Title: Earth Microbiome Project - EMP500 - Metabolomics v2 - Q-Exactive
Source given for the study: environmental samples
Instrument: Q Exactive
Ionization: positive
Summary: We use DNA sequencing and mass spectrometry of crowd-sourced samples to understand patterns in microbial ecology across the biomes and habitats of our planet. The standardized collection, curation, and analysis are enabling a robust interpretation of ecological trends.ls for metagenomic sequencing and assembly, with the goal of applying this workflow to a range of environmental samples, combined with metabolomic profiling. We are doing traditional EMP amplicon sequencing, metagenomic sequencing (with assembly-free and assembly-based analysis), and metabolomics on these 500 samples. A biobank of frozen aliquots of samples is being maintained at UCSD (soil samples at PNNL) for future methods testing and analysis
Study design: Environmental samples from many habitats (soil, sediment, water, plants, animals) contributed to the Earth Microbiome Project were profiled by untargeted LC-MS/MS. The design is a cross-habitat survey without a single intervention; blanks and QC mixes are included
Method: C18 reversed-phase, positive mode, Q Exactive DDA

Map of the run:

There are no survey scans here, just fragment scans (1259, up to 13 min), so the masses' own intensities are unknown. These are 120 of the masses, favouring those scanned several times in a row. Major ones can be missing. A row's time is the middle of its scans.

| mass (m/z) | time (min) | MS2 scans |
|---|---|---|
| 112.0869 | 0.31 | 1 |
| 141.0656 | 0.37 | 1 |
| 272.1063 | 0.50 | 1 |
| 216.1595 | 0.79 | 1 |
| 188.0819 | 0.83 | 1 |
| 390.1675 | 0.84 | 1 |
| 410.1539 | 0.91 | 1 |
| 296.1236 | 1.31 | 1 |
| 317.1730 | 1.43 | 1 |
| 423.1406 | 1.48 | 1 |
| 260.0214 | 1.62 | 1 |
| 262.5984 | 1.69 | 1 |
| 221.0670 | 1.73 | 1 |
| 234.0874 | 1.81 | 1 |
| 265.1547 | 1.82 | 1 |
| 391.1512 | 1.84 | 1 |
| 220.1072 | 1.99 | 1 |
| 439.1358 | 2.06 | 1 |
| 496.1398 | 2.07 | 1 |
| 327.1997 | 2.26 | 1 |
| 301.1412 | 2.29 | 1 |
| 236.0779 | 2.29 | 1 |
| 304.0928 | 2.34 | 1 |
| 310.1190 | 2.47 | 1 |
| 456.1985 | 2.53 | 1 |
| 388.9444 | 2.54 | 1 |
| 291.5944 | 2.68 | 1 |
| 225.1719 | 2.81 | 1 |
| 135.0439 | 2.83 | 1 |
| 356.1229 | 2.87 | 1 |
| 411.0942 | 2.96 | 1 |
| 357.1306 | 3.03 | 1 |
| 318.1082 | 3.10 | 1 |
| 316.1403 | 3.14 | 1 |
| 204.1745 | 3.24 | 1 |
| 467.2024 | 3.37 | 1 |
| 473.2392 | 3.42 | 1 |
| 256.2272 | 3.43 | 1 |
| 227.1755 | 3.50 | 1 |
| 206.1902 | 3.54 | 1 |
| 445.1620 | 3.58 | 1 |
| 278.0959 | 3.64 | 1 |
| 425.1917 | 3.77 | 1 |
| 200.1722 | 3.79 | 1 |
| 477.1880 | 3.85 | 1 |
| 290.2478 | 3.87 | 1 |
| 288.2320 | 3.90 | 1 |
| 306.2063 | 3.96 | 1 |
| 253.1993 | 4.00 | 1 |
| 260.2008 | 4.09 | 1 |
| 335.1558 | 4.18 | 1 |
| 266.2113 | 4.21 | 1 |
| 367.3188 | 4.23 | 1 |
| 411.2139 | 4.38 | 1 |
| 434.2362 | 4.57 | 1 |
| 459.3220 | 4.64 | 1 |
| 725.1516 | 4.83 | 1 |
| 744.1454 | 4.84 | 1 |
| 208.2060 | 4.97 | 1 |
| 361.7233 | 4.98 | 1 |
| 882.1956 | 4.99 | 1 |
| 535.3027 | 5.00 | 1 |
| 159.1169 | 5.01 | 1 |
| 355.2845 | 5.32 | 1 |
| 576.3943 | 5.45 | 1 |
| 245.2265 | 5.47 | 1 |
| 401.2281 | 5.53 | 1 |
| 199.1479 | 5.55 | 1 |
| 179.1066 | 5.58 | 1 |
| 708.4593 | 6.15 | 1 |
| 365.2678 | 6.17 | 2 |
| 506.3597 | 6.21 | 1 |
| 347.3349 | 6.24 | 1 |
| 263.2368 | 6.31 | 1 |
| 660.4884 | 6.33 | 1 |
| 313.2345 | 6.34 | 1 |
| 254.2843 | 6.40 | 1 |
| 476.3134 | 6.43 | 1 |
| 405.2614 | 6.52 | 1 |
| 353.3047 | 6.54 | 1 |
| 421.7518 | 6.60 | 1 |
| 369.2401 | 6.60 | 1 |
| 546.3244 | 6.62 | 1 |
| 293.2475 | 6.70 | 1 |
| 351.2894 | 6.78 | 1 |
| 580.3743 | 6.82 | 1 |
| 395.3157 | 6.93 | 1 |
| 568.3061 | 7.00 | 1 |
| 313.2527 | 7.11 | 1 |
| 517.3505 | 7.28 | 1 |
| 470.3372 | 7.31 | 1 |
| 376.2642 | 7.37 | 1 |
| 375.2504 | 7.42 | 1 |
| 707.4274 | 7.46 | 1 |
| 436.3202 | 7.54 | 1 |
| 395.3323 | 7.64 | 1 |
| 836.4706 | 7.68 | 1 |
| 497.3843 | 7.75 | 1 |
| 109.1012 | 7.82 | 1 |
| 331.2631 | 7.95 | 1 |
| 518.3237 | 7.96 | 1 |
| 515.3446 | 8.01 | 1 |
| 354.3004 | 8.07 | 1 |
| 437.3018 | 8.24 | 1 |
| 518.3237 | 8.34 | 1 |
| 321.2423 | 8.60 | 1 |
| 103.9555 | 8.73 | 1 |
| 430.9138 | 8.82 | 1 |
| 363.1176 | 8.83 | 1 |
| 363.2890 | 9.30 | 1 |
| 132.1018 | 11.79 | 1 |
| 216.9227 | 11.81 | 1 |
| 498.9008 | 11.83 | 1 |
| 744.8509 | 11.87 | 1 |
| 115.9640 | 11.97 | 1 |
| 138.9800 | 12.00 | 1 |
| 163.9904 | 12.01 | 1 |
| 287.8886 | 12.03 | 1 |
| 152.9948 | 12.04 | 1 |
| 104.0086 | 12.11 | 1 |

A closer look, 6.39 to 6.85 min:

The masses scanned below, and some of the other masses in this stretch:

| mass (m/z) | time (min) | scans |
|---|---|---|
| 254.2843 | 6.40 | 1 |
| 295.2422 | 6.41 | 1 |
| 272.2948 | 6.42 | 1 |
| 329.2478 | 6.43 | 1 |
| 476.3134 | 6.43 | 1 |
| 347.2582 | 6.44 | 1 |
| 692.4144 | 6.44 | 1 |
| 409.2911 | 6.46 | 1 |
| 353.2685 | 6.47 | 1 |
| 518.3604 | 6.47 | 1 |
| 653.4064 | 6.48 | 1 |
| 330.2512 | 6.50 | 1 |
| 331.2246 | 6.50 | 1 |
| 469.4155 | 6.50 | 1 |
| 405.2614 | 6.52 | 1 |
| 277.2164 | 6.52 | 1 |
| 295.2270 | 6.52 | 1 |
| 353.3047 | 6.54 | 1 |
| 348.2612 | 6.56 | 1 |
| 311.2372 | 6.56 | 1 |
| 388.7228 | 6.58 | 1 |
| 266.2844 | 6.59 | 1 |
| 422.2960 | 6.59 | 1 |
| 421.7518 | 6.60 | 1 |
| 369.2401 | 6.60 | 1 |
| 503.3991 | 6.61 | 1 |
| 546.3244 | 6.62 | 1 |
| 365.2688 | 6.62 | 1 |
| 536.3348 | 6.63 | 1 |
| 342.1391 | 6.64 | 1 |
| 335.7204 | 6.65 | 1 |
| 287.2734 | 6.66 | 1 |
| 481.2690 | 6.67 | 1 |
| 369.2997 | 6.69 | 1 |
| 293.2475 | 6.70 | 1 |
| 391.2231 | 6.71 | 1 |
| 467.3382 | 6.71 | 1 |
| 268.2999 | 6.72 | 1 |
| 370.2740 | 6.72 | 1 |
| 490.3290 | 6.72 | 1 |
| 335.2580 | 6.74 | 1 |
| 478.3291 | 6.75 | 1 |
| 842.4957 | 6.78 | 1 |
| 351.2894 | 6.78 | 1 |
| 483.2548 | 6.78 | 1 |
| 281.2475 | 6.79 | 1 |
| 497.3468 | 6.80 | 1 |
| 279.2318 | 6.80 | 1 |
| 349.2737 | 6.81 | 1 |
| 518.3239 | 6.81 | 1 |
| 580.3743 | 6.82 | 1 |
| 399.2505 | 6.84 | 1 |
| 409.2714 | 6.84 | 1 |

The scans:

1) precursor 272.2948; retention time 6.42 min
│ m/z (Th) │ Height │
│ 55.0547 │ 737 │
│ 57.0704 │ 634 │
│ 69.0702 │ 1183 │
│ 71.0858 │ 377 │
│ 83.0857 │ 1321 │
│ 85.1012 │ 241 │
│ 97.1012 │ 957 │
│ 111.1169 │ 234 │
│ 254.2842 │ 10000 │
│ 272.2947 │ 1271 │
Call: Tentatively the lipid SPB 17:0;O (C17H37NO, [M+H]+). Estimated probability 0.80.
Peaks: 55.0547 = C4H7+; 57.0704 = C4H9+; 69.0702 = C5H9+; 83.0857 = C6H11+; 97.1012 = C7H13+; 254.2842 = C17H36N+ (H2O lost); 272.2947 = precursor

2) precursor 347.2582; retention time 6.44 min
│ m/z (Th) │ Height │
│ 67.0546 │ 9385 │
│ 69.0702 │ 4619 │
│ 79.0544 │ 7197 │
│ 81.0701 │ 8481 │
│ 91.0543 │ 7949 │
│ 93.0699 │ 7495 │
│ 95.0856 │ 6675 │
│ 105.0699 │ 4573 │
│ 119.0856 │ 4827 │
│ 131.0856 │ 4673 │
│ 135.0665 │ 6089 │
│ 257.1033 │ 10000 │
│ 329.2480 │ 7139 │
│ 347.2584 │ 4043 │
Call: Composition C22H35O3+; not identified further. Estimated probability 1.00.
Peaks: 67.0546 = C5H7+; 69.0702 = C5H9+; 79.0544 = C6H7+; 81.0701 = C6H9+; 91.0543 = C7H7+; 93.0699 = C7H9+; 95.0856 = C7H11+; 105.0699 = C8H9+; 119.0856 = C9H11+; 131.0856 = C10H11+; 329.2480 = C22H33O2+ (H2O lost); 347.2584 = precursor

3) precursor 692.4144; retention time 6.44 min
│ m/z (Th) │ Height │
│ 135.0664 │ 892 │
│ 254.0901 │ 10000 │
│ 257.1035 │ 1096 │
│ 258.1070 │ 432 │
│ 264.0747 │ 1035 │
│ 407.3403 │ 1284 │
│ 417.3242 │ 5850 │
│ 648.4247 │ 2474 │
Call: Losses from the precursor: CO2 to 648.4247. Small ions: 135.0664 C6H7N4+.

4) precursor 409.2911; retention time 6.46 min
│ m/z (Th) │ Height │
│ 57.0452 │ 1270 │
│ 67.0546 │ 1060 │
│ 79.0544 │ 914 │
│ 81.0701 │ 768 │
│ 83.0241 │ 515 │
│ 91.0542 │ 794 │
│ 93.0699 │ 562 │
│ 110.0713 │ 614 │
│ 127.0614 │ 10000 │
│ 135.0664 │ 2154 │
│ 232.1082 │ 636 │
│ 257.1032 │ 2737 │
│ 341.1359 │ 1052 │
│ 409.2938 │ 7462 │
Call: Small ions: 135.0664 C6H7N4+, 110.0713 C5H8N3+, 93.0699 C7H9+, 91.0542 C7H7+, 83.0241 C3H3N2O+, 81.0701 C6H9+, 79.0544 C6H7+, 67.0546 C5H7+, 57.0452 C2H5N2+.

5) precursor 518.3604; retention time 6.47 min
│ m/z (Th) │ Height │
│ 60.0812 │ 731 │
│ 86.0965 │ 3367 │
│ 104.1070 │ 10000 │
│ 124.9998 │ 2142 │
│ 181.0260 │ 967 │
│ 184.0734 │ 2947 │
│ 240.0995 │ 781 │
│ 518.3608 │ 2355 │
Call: Tentatively the lipid LPC O-19:3 (C27H52NO6P, [M+H]+). Estimated probability 0.60.
Peaks: 60.0812 = C3H10N+; 86.0965 = C5H12N+; 104.1070 = C5H14NO+; 124.9998 = C2H6O4P+; 181.0260 = C5H10O5P+; 184.0734 = C5H15NO4P+; 240.0995 = C8H19NO5P+; 518.3608 = precursor

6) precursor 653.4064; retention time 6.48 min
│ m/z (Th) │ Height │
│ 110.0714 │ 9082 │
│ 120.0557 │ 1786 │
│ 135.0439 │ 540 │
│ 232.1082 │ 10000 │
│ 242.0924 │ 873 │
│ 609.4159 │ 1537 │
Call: Losses from the precursor: CO2 to 609.4159. Small ions: 120.0557 C6H6N3+, 110.0714 C5H8N3+. Often a marker: 110.0714 (histidine immonium); isomers are possible. Formula candidates: C40H53N4O4+, score 0.23.

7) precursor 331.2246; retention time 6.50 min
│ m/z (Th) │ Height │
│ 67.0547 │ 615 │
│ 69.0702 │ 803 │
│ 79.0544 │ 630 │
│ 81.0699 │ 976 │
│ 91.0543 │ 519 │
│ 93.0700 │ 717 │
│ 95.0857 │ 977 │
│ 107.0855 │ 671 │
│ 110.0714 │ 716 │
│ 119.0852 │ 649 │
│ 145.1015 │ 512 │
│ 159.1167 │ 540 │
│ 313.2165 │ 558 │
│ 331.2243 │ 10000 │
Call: Small ions: 119.0852 C9H11+, 110.0714 C5H8N3+, 107.0855 C8H11+, 95.0857 C7H11+, 93.0700 C7H9+, 91.0543 C7H7+, 81.0699 C6H9+, 79.0544 C6H7+, 69.0702 C5H9+, 67.0547 C5H7+. Often a marker: 110.0714 (histidine immonium), 91.0543 (benzyl or tropylium); isomers are possible. Formula candidates: C17H27N6O+, score 0.46.

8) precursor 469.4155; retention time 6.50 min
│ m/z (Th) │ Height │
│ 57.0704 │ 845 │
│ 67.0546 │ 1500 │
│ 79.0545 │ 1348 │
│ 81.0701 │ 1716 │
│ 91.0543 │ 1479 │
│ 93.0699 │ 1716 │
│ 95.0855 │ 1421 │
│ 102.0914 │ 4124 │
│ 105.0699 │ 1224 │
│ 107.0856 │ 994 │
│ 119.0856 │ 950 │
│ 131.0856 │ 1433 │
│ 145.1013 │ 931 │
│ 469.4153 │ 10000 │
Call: Formula candidates: C31H53N2O+, score 0.76. If right, neutral C31H52N2O, [M+H]+. Assuming C31H53N2O+: fragment formulas: 145.1013 C11H13+, 131.0856 C10H11+, 119.0856 C9H11+, 107.0856 C8H11+, 105.0699 C8H9+, 102.0914 C5H12NO+, 95.0855 C7H11+, 93.0699 C7H9+, 91.0543 C7H7+, 81.0701 C6H9+, 79.0545 C6H7+, 67.0546 C5H7+, 57.0704 C4H9+.

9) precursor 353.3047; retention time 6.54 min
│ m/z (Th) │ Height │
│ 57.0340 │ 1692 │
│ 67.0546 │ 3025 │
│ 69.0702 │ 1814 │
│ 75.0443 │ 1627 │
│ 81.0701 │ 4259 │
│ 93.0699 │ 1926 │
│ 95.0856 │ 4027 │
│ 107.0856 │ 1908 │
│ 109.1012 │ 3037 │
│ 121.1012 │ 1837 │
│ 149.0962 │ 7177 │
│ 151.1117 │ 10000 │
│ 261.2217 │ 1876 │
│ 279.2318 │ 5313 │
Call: Composition C22H41O3+; not identified further. A better scan would help confirm this. Estimated probability 0.94.
Peaks: 57.0340 = C3H5O+; 67.0546 = C5H7+; 69.0702 = C5H9+; 75.0443 = C3H7O2+; 81.0701 = C6H9+; 93.0699 = C7H9+; 95.0856 = C7H11+; 107.0856 = C8H11+; 109.1012 = C8H13+; 121.1012 = C9H13+; 149.0962 = C10H13O+; 151.1117 = C10H15O+; 279.2318 = C18H31O2+ (C4H10O lost)

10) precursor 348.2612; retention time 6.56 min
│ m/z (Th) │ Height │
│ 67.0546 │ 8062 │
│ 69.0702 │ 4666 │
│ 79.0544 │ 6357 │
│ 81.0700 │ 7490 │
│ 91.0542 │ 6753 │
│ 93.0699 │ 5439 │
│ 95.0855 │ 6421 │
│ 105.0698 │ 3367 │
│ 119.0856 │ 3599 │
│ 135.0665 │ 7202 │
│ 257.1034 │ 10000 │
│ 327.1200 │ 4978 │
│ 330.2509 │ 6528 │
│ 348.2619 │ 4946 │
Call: Composition C22H35O3+; not identified further. The selected precursor is its M+1 isotope peak. Estimated probability 0.95.

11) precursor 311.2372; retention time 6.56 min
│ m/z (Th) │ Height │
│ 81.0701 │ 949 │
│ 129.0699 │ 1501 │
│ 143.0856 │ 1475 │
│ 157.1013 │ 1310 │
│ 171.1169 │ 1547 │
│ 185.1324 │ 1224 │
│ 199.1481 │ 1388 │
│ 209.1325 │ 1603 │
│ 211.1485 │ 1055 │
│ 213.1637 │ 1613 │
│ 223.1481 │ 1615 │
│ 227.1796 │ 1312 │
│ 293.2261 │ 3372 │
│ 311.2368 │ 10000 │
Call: Tentatively the lipid FA 22:6 (C22H32O2, [M+H-H2O]+). Estimated probability 0.61.
Peaks: 81.0701 = C6H9+; 129.0699 = C10H9+ (C12H22O lost); 143.0856 = C11H11+ (C11H20O lost); 157.1013 = C12H13+ (C10H18O lost); 171.1169 = C13H15+ (C9H16O lost); 185.1324 = C14H17+ (C8H14O lost); 199.1481 = C15H19+ (C7H12O lost); 209.1325 = C16H17+ (C6H14O lost); 211.1485 = C16H19+ (C6H12O lost); 213.1637 = C16H21+ (C6H10O lost); 223.1481 = C17H19+ (C5H12O lost); 227.1796 = C17H23+ (C5H8O lost); 293.2261 = C22H29+ (H2O lost); 311.2368 = precursor

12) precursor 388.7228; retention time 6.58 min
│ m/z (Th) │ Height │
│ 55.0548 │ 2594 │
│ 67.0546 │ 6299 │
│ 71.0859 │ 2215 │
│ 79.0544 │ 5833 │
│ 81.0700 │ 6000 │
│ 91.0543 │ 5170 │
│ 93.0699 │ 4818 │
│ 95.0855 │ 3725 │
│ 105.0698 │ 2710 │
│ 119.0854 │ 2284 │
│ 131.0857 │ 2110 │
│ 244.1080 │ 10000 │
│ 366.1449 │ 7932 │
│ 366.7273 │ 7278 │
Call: Small ions: 131.0857 C10H11+, 119.0854 C9H11+, 105.0698 C8H9+, 95.0855 C7H11+, 93.0699 C7H9+, 91.0543 C7H7+, 81.0700 C6H9+, 79.0544 C6H7+, 71.0859 C5H11+, 67.0546 C5H7+. Often a marker: 91.0543 (benzyl or tropylium); isomers are possible.

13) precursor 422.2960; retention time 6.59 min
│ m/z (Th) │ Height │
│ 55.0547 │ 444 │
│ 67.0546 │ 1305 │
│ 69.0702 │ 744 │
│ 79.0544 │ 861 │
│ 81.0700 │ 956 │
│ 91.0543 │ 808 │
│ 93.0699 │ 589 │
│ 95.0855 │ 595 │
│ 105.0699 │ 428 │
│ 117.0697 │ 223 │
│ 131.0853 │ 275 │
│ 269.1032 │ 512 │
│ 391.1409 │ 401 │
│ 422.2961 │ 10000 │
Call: Small ions: 131.0853 C10H11+, 117.0697 C9H9+, 105.0699 C8H9+, 95.0855 C7H11+, 93.0699 C7H9+, 91.0543 C7H7+, 81.0700 C6H9+, 79.0544 C6H7+, 69.0702 C5H9+, 67.0546 C5H7+. Often a marker: 91.0543 (benzyl or tropylium); isomers are possible.

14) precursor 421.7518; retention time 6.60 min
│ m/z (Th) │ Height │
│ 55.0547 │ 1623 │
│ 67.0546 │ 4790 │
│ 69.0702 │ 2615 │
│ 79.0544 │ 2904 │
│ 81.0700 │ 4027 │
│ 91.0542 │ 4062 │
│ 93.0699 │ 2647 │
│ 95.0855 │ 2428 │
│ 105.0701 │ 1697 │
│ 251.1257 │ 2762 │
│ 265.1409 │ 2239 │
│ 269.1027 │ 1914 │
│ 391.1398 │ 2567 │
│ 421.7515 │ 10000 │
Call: Small ions: 105.0701 C8H9+, 95.0855 C7H11+, 93.0699 C7H9+, 91.0542 C7H7+, 81.0700 C6H9+, 79.0544 C6H7+, 69.0702 C5H9+, 67.0546 C5H7+. Often a marker: 91.0542 (benzyl or tropylium); isomers are possible.

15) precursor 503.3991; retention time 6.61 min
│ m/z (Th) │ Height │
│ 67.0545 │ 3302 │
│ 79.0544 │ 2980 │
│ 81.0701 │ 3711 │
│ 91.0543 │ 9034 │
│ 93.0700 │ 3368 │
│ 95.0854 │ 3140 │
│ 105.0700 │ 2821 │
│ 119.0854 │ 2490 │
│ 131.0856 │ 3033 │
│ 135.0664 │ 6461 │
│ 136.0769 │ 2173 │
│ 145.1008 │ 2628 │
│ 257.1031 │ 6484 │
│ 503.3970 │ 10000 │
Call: Small ions: 145.1008 C11H13+, 135.0664 C6H7N4+, 131.0856 C10H11+, 119.0854 C9H11+, 105.0700 C8H9+, 95.0854 C7H11+, 93.0700 C7H9+, 91.0543 C7H7+, 81.0701 C6H9+, 79.0544 C6H7+, 67.0545 C5H7+. Often a marker: 91.0543 (benzyl or tropylium); isomers are possible.

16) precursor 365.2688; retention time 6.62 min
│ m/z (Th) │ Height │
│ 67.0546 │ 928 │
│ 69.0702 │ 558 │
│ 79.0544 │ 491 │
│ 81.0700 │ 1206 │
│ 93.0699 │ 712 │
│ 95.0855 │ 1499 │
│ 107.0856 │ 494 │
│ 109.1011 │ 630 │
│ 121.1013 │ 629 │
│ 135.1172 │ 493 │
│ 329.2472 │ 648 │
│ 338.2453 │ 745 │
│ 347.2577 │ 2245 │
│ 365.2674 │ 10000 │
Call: Composition C22H37O4+; not identified further. Estimated probability 1.00.
Peaks: 67.0546 = C5H7+; 69.0702 = C5H9+; 79.0544 = C6H7+; 81.0700 = C6H9+; 93.0699 = C7H9+; 95.0855 = C7H11+; 107.0856 = C8H11+; 109.1011 = C8H13+; 121.1013 = C9H13+; 135.1172 = C10H15+; 329.2472 = C22H33O2+ (2 H2O lost); 338.2453 = C20H34O4+•; 347.2577 = C22H35O3+ (H2O lost); 365.2674 = precursor

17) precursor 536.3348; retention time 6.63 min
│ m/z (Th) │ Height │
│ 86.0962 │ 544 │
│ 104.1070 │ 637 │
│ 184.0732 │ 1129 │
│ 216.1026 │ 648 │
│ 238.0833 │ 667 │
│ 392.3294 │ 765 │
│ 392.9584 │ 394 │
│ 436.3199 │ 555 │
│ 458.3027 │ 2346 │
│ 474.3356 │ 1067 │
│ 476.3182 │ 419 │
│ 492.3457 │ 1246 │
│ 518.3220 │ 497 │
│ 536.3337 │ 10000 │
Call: Losses from the precursor: CO2 to 492.3457. Small ions: 104.1070 C5H14NO+, 86.0962 C5H12N+. Often a marker: 104.1070 (choline); isomers are possible.

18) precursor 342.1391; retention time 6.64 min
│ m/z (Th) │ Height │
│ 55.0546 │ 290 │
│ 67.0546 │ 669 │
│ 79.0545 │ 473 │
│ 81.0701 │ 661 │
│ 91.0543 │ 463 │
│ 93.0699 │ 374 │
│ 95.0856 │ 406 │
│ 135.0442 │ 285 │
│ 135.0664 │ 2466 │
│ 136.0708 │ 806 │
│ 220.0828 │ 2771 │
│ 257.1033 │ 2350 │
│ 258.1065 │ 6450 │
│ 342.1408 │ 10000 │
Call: Best ion formula, uncertain: C16H17N6O3+. The selected precursor is its M+1 isotope peak. Estimated probability 0.69.

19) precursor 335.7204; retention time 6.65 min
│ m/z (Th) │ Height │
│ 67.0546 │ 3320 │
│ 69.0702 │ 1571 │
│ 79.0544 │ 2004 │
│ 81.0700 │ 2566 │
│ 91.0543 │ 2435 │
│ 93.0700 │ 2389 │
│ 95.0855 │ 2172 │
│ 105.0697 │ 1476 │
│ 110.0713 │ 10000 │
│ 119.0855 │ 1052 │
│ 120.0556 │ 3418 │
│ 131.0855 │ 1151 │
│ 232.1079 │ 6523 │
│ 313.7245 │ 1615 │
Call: Small ions: 131.0855 C10H11+, 120.0556 C6H6N3+, 119.0855 C9H11+, 110.0713 C5H8N3+, 105.0697 C8H9+, 95.0855 C7H11+, 93.0700 C7H9+, 91.0543 C7H7+, 81.0700 C6H9+, 79.0544 C6H7+, 69.0702 C5H9+, 67.0546 C5H7+. Often a marker: 110.0713 (histidine immonium), 91.0543 (benzyl or tropylium); isomers are possible.

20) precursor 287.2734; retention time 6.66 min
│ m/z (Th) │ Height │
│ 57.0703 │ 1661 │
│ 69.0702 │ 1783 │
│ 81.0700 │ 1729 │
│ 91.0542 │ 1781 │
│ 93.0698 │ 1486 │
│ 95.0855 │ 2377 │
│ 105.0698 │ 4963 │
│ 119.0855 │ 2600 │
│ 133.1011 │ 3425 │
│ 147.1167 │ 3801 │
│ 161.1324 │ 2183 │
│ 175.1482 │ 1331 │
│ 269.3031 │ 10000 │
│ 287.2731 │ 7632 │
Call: Composition C21H35+; not identified further. Estimated probability 0.99.
Peaks: 57.0703 = C4H9+; 69.0702 = C5H9+; 81.0700 = C6H9+; 91.0542 = C7H7+ (C14H28 lost); 93.0698 = C7H9+ (C14H26 lost); 95.0855 = C7H11+ (C14H24 lost); 105.0698 = C8H9+ (C13H26 lost); 119.0855 = C9H11+ (C12H24 lost); 133.1011 = C10H13+ (C11H22 lost); 147.1167 = C11H15+ (C10H20 lost); 161.1324 = C12H17+ (C9H18 lost); 175.1482 = C13H19+ (C8H16 lost); 287.2731 = precursor

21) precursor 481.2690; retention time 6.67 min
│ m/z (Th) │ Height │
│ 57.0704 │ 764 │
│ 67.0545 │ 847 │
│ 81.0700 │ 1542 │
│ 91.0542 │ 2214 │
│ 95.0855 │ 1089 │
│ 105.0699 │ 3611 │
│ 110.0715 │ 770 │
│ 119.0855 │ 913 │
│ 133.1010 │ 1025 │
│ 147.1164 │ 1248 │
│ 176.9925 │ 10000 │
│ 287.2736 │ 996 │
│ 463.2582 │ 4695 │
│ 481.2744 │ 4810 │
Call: Losses from the precursor: H2O to 463.2582. Small ions: 147.1164 C11H15+, 133.1010 C10H13+, 119.0855 C9H11+, 110.0715 C5H8N3+, 105.0699 C8H9+, 95.0855 C7H11+, 91.0542 C7H7+, 81.0700 C6H9+, 67.0545 C5H7+. Often a marker: 91.0542 (benzyl or tropylium); isomers are possible.

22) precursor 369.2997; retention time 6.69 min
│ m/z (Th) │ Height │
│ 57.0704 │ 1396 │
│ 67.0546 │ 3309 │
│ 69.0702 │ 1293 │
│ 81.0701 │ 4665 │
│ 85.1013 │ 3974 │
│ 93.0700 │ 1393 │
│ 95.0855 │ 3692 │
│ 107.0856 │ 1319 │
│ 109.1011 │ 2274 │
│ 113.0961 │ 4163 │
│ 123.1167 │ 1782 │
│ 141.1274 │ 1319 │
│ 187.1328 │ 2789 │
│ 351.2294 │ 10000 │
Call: Best ion formula, uncertain: C22H41O4+. Estimated probability 0.69.
Peaks: 57.0704 = C4H9+; 67.0546 = C5H7+; 69.0702 = C5H9+; 81.0701 = C6H9+; 85.1013 = C6H13+; 93.0700 = C7H9+; 95.0855 = C7H11+; 107.0856 = C8H11+; 109.1011 = C8H13+; 113.0961 = C7H13O+; 123.1167 = C9H15+; 141.1274 = C9H17O+; 187.1328 = C10H19O3+ (C12H22O lost)

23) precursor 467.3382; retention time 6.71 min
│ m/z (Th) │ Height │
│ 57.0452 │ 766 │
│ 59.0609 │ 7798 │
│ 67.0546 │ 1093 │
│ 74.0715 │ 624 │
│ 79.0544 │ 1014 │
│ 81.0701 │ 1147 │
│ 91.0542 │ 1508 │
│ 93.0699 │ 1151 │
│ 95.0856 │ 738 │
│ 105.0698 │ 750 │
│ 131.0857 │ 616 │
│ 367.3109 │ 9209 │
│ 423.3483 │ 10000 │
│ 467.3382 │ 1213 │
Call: Losses from the precursor: CO2 to 423.3483. Small ions: 131.0857 C10H11+, 105.0698 C8H9+, 95.0856 C7H11+, 93.0699 C7H9+, 91.0542 C7H7+, 81.0701 C6H9+, 79.0544 C6H7+, 74.0715 C2H8N3+, 67.0546 C5H7+. Often a marker: 91.0542 (benzyl or tropylium); isomers are possible.

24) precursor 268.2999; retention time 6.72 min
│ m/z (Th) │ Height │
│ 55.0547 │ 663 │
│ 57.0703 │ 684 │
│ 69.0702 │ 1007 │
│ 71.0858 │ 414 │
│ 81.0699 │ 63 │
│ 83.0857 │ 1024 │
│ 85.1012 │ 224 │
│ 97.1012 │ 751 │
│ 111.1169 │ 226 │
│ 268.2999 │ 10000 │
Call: Composition C18H38N+; not identified further. Estimated probability 1.00.
Peaks: 55.0547 = C4H7+; 57.0703 = C4H9+; 69.0702 = C5H9+ (C13H29N lost); 71.0858 = C5H11+ (C13H27N lost); 81.0699 = C6H9+; 83.0857 = C6H11+ (C12H27N lost); 85.1012 = C6H13+ (C12H25N lost); 97.1012 = C7H13+ (C11H25N lost); 111.1169 = C8H15+ (C10H23N lost); 268.2999 = precursor

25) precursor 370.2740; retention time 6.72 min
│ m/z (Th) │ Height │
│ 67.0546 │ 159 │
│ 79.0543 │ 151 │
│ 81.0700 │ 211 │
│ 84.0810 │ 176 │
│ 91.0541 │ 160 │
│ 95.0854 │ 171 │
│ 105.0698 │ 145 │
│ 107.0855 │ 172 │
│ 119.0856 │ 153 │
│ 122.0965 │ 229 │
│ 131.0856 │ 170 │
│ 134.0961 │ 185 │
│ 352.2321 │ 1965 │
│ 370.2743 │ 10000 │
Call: Composition C24H36NO2+; not identified further. Another ion of the same compound would help confirm this.

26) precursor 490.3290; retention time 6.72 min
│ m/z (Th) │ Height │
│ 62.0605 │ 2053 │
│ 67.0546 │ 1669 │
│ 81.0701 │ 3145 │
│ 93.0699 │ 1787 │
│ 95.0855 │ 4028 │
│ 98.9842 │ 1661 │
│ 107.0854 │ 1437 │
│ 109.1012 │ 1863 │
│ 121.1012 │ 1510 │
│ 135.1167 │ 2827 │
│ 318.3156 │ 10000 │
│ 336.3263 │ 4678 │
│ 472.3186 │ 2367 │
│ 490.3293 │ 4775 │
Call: Ion C25H49NO6P+, likely [M+H]+ of C25H48NO6P; structure open. Estimated probability 0.89.
Structure candidates for C25H48NO6P [M+H]+, most likely first: 0.06 CCCCCC=CCC=CCC=CCCCCCCCNCCOP(=O)(O)OCC(O)CO (in silico); 0.94 something else
Peaks: 62.0605 = C2H8NO+; 67.0546 = C5H7+; 81.0701 = C6H9+; 93.0699 = C7H9+; 95.0855 = C7H11+; 98.9842 = H4O4P+; 107.0854 = C8H11+; 109.1012 = C8H13+; 121.1012 = C9H13+; 135.1167 = C10H15+; 318.3156 = C22H40N+ (C3H9O6P lost); 336.3263 = C22H42NO+ (C3H7O5P lost); 472.3186 = C25H47NO5P+ (H2O lost); 490.3293 = precursor

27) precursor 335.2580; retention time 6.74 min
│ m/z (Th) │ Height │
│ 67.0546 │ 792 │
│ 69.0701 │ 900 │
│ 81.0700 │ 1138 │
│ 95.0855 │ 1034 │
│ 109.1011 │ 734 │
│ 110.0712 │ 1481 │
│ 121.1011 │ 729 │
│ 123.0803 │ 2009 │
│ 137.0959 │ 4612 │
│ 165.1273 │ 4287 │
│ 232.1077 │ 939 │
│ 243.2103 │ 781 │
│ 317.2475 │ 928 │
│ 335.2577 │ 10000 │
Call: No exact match. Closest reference: FA 18:4 ethyl ester ([M+H]+ 305.2475), shifted by +30.0106 (+CH2O). That gives C21H34O3 ([M+H]+). The link is tentative.
Peaks: 67.0546 = C5H7+; 69.0701 = C5H9+; 81.0700 = C6H9+; 95.0855 = C7H11+; 109.1011 = C8H13+; 121.1011 = C9H13+; 123.0803 = C8H11O+; 137.0959 = C9H13O+ (C12H22O2 lost); 165.1273 = C11H17O+ (C10H18O2 lost); 335.2577 = precursor

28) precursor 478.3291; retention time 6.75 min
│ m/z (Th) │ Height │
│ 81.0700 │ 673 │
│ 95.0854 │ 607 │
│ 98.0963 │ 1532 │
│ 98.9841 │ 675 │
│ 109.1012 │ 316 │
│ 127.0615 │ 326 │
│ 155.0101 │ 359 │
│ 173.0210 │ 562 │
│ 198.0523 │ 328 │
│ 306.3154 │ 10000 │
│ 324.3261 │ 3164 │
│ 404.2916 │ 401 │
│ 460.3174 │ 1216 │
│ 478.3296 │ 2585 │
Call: Probably LPE O-19:2, C24H48NO6P, as [M+H]+. Estimated probability 0.90.
Peaks: 81.0700 = C6H9+; 95.0854 = C7H11+; 98.0963 = C6H12N+; 98.9841 = H4O4P+; 173.0210 = C3H10O6P+; 306.3154 = C21H40N+ (C3H9O6P lost); 324.3261 = C21H42NO+ (C3H7O5P lost); 404.2916 = C21H43NO4P+ (C3H6O2 lost); 460.3174 = C24H47NO5P+ (H2O lost); 478.3296 = precursor

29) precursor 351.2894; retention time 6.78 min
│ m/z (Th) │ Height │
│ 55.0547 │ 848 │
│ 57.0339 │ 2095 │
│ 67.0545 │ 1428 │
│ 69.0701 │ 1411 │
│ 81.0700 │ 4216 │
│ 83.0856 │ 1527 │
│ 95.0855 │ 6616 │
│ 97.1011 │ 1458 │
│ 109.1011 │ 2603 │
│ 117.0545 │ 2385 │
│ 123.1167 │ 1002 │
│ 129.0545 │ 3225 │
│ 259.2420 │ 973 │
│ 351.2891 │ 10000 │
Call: Composition C22H39O3+; not identified further. Estimated probability 1.00. Class: Glycerolipids.
Peaks: 55.0547 = C4H7+; 57.0339 = C3H5O+; 67.0545 = C5H7+; 69.0701 = C5H9+; 81.0700 = C6H9+; 83.0856 = C6H11+; 95.0855 = C7H11+; 97.1011 = C7H13+; 109.1011 = C8H13+; 117.0545 = C5H9O3+; 123.1167 = C9H15+; 129.0545 = C6H9O3+; 259.2420 = C19H31+ (C3H8O3 lost); 351.2891 = precursor

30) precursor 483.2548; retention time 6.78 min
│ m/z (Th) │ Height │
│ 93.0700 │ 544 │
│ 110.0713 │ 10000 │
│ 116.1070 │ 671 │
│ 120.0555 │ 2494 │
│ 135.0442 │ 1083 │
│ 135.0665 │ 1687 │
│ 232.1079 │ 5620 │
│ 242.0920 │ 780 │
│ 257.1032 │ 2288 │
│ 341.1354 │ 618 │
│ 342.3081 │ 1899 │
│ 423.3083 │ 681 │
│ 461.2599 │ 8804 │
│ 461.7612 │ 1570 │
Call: Small ions: 135.0665 C6H7N4+, 120.0555 C6H6N3+, 116.1070 C6H14NO+, 110.0713 C5H8N3+, 93.0700 C7H9+. Often a marker: 110.0713 (histidine immonium); isomers are possible.

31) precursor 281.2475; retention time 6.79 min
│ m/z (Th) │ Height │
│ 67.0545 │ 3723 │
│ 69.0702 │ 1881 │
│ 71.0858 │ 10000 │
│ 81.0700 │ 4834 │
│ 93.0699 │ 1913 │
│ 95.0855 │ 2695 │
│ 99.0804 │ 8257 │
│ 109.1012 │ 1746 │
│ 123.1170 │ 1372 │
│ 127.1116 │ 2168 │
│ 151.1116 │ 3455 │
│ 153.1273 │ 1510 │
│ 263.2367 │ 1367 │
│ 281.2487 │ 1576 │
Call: Composition C18H33O2+; not identified further. Another ion of the same compound would help confirm this. Estimated probability 0.98.
Peaks: 67.0545 = C5H7+; 69.0702 = C5H9+; 71.0858 = C5H11+; 81.0700 = C6H9+; 93.0699 = C7H9+ (C11H24O2 lost); 95.0855 = C7H11+ (C11H22O2 lost); 99.0804 = C6H11O+ (C12H22O lost); 109.1012 = C8H13+ (C10H20O2 lost); 123.1170 = C9H15+ (C9H18O2 lost); 127.1116 = C8H15O+ (C10H18O lost); 151.1116 = C10H15O+ (C8H18O lost); 153.1273 = C10H17O+ (C8H16O lost); 263.2367 = C18H31O+ (H2O lost); 281.2487 = precursor

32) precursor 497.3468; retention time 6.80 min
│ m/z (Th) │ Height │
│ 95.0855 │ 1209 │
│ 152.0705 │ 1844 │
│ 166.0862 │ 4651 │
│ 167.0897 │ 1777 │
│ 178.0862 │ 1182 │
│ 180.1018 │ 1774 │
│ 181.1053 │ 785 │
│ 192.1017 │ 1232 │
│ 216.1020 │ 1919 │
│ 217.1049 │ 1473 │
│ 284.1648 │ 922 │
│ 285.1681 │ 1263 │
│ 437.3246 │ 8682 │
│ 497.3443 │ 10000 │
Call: Composition C31H46NO4+; not identified further. The selected precursor is its M+1 isotope peak. Estimated probability 0.97.

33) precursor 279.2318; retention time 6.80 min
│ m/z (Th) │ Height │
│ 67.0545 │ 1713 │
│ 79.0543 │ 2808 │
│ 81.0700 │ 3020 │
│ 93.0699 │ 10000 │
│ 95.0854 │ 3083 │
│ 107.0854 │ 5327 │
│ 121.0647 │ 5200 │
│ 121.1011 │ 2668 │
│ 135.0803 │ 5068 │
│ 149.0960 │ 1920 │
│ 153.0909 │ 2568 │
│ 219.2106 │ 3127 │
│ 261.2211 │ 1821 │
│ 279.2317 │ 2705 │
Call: Composition C18H31O2+; not identified further. Estimated probability 1.00.
Peaks: 67.0545 = C5H7+; 79.0543 = C6H7+; 81.0700 = C6H9+ (C12H22O2 lost); 93.0699 = C7H9+ (C11H22O2 lost); 95.0854 = C7H11+ (C11H20O2 lost); 107.0854 = C8H11+ (C10H20O2 lost); 121.0647 = C8H9O+ (C10H22O lost); 121.1011 = C9H13+ (C9H18O2 lost); 135.0803 = C9H11O+ (C9H20O lost); 149.0960 = C10H13O+ (C8H18O lost); 153.0909 = C9H13O2+ (C9H18 lost); 219.2106 = C16H27+ (C2H4O2 lost); 261.2211 = C18H29O+ (H2O lost); 279.2317 = precursor

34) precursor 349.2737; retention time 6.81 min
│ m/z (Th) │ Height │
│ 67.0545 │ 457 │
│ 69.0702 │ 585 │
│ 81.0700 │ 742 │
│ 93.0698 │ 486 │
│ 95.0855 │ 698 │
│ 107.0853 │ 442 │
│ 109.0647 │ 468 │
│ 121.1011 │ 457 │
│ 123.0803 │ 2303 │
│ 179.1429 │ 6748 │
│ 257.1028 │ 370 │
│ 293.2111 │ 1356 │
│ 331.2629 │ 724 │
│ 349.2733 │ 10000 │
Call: Composition C22H37O3+; not identified further. Estimated probability 1.00.
Peaks: 67.0545 = C5H7+; 69.0702 = C5H9+; 81.0700 = C6H9+; 93.0698 = C7H9+; 95.0855 = C7H11+; 107.0853 = C8H11+; 109.0647 = C7H9O+; 121.1011 = C9H13+; 123.0803 = C8H11O+; 179.1429 = C12H19O+ (C10H18O2 lost); 293.2111 = C18H29O3+ (C4H8 lost); 331.2629 = C22H35O2+ (H2O lost); 349.2733 = precursor

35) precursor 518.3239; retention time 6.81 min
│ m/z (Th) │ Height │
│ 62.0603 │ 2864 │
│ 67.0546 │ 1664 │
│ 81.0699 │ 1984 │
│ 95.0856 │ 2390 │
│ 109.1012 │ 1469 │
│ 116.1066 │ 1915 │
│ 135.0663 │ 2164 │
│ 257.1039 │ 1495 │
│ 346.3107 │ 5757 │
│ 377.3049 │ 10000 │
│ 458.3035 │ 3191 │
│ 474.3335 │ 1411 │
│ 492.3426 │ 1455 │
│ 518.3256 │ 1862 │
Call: Composition C31H45NNaO4+; not identified further. Another ion of the same compound would help confirm this. Estimated probability 0.97.
Peaks: 62.0603 = C2H8NO+; 67.0546 = C5H7+; 81.0699 = C6H9+; 95.0856 = C7H11+; 109.1012 = C8H13+; 116.1066 = C6H14NO+; 257.1039 = C15H15NO3+•; 346.3107 = C23H40NO+ (C8H5NaO3 lost); 377.3049 = C24H41O3+ (C7H4NNaO lost); 458.3035 = C29H41NNaO2+ (C2H4O2 lost); 474.3335 = C30H45NNaO2+ (CO2 lost); 518.3256 = precursor

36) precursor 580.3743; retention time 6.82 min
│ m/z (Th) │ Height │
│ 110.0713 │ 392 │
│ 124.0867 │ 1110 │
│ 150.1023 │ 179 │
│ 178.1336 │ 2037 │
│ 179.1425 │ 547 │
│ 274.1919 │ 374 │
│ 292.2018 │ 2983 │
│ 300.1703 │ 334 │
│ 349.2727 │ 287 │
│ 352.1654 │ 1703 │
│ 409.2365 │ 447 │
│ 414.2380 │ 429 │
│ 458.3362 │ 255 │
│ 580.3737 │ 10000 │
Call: Small ions: 150.1023 C8H12N3+, 124.0867 C6H10N3+, 110.0713 C5H8N3+. Formula candidates: C34H50N3O5+, score 0.38.

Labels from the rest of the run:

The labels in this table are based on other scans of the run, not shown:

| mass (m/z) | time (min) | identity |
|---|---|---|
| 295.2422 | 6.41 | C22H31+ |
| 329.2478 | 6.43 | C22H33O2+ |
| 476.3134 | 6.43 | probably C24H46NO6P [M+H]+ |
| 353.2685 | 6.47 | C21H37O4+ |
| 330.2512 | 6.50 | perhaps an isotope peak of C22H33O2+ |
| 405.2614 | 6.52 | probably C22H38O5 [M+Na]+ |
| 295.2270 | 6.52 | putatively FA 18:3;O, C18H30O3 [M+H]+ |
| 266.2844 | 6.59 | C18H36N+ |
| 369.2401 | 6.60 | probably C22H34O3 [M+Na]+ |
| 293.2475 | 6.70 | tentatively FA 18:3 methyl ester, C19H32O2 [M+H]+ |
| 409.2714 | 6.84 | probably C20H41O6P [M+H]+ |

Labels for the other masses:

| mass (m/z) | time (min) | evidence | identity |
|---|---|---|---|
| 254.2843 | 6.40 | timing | probably [M+H-H2O]+ of the molecule that gives 272.2948 (tentatively SPB 17:0;O) |
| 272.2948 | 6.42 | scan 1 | tentatively SPB 17:0;O, C17H37NO [M+H]+ |
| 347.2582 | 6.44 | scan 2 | C22H35O3+ |
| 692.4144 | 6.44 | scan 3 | unknown |
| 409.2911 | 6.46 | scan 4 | unknown |
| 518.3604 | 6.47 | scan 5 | tentatively LPC O-19:3, C27H52NO6P [M+H]+ |
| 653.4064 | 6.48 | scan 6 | unknown |
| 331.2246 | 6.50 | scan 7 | unknown |
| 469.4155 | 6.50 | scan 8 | unknown |
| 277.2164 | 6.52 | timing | probably [M+H-H2O]+ of the molecule that gives 295.2270 (putatively FA 18:3;O) |
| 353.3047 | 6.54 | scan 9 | probably C22H41O3+ |
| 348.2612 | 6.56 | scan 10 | perhaps an isotope peak of C22H35O3+ |
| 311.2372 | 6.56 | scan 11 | tentatively FA 22:6, C22H32O2 [M+H-H2O]+ |
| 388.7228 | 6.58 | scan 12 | unknown |
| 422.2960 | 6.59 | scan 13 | unknown |
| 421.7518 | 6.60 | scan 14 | unknown |
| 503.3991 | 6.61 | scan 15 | unknown |
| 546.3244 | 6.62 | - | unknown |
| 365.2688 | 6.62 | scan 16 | C22H37O4+ |
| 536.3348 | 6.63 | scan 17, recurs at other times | unknown (perhaps background, or a peak's tail) |
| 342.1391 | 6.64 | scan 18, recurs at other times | perhaps an isotope peak of C16H17N6O3+ (perhaps background, or a peak's tail) |
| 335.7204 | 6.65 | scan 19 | unknown |
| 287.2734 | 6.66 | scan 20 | C21H35+ |
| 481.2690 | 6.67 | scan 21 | unknown |
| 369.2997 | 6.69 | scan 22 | tentatively C22H41O4+ |
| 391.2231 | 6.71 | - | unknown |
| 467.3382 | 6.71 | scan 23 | unknown |
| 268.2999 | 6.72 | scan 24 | C18H38N+ |
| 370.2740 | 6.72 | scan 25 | probably C24H36NO2+ |
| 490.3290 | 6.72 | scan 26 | probably C25H48NO6P [M+H]+ |
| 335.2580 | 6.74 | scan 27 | probably C21H34O3 [M+H]+ |
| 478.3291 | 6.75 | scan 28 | likely LPE O-19:2, C24H48NO6P [M+H]+ |
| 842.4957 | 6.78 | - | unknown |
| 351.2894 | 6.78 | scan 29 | C22H39O3+ |
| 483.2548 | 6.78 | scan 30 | unknown |
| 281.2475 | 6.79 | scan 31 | probably C18H33O2+ |
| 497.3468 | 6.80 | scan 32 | perhaps an isotope peak of C31H46NO4+ |
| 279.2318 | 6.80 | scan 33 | C18H31O2+ |
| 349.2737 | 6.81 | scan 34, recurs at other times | C22H37O3+ (perhaps background, or a peak's tail) |
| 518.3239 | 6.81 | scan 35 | probably C31H45NNaO4+ |
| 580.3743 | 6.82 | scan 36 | unknown |
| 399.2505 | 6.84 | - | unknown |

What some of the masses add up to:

- At 6.42 min, 2 masses probably come from one molecule, tentatively SPB 17:0;O (C17H37NO): 272.2948 [M+H]+ and 254.2843 [M+H-H2O]+.
- At 6.52 min, 2 masses probably come from one molecule, putatively FA 18:3;O (C18H30O3): 295.2270 [M+H]+ and 277.2164 [M+H-H2O]+.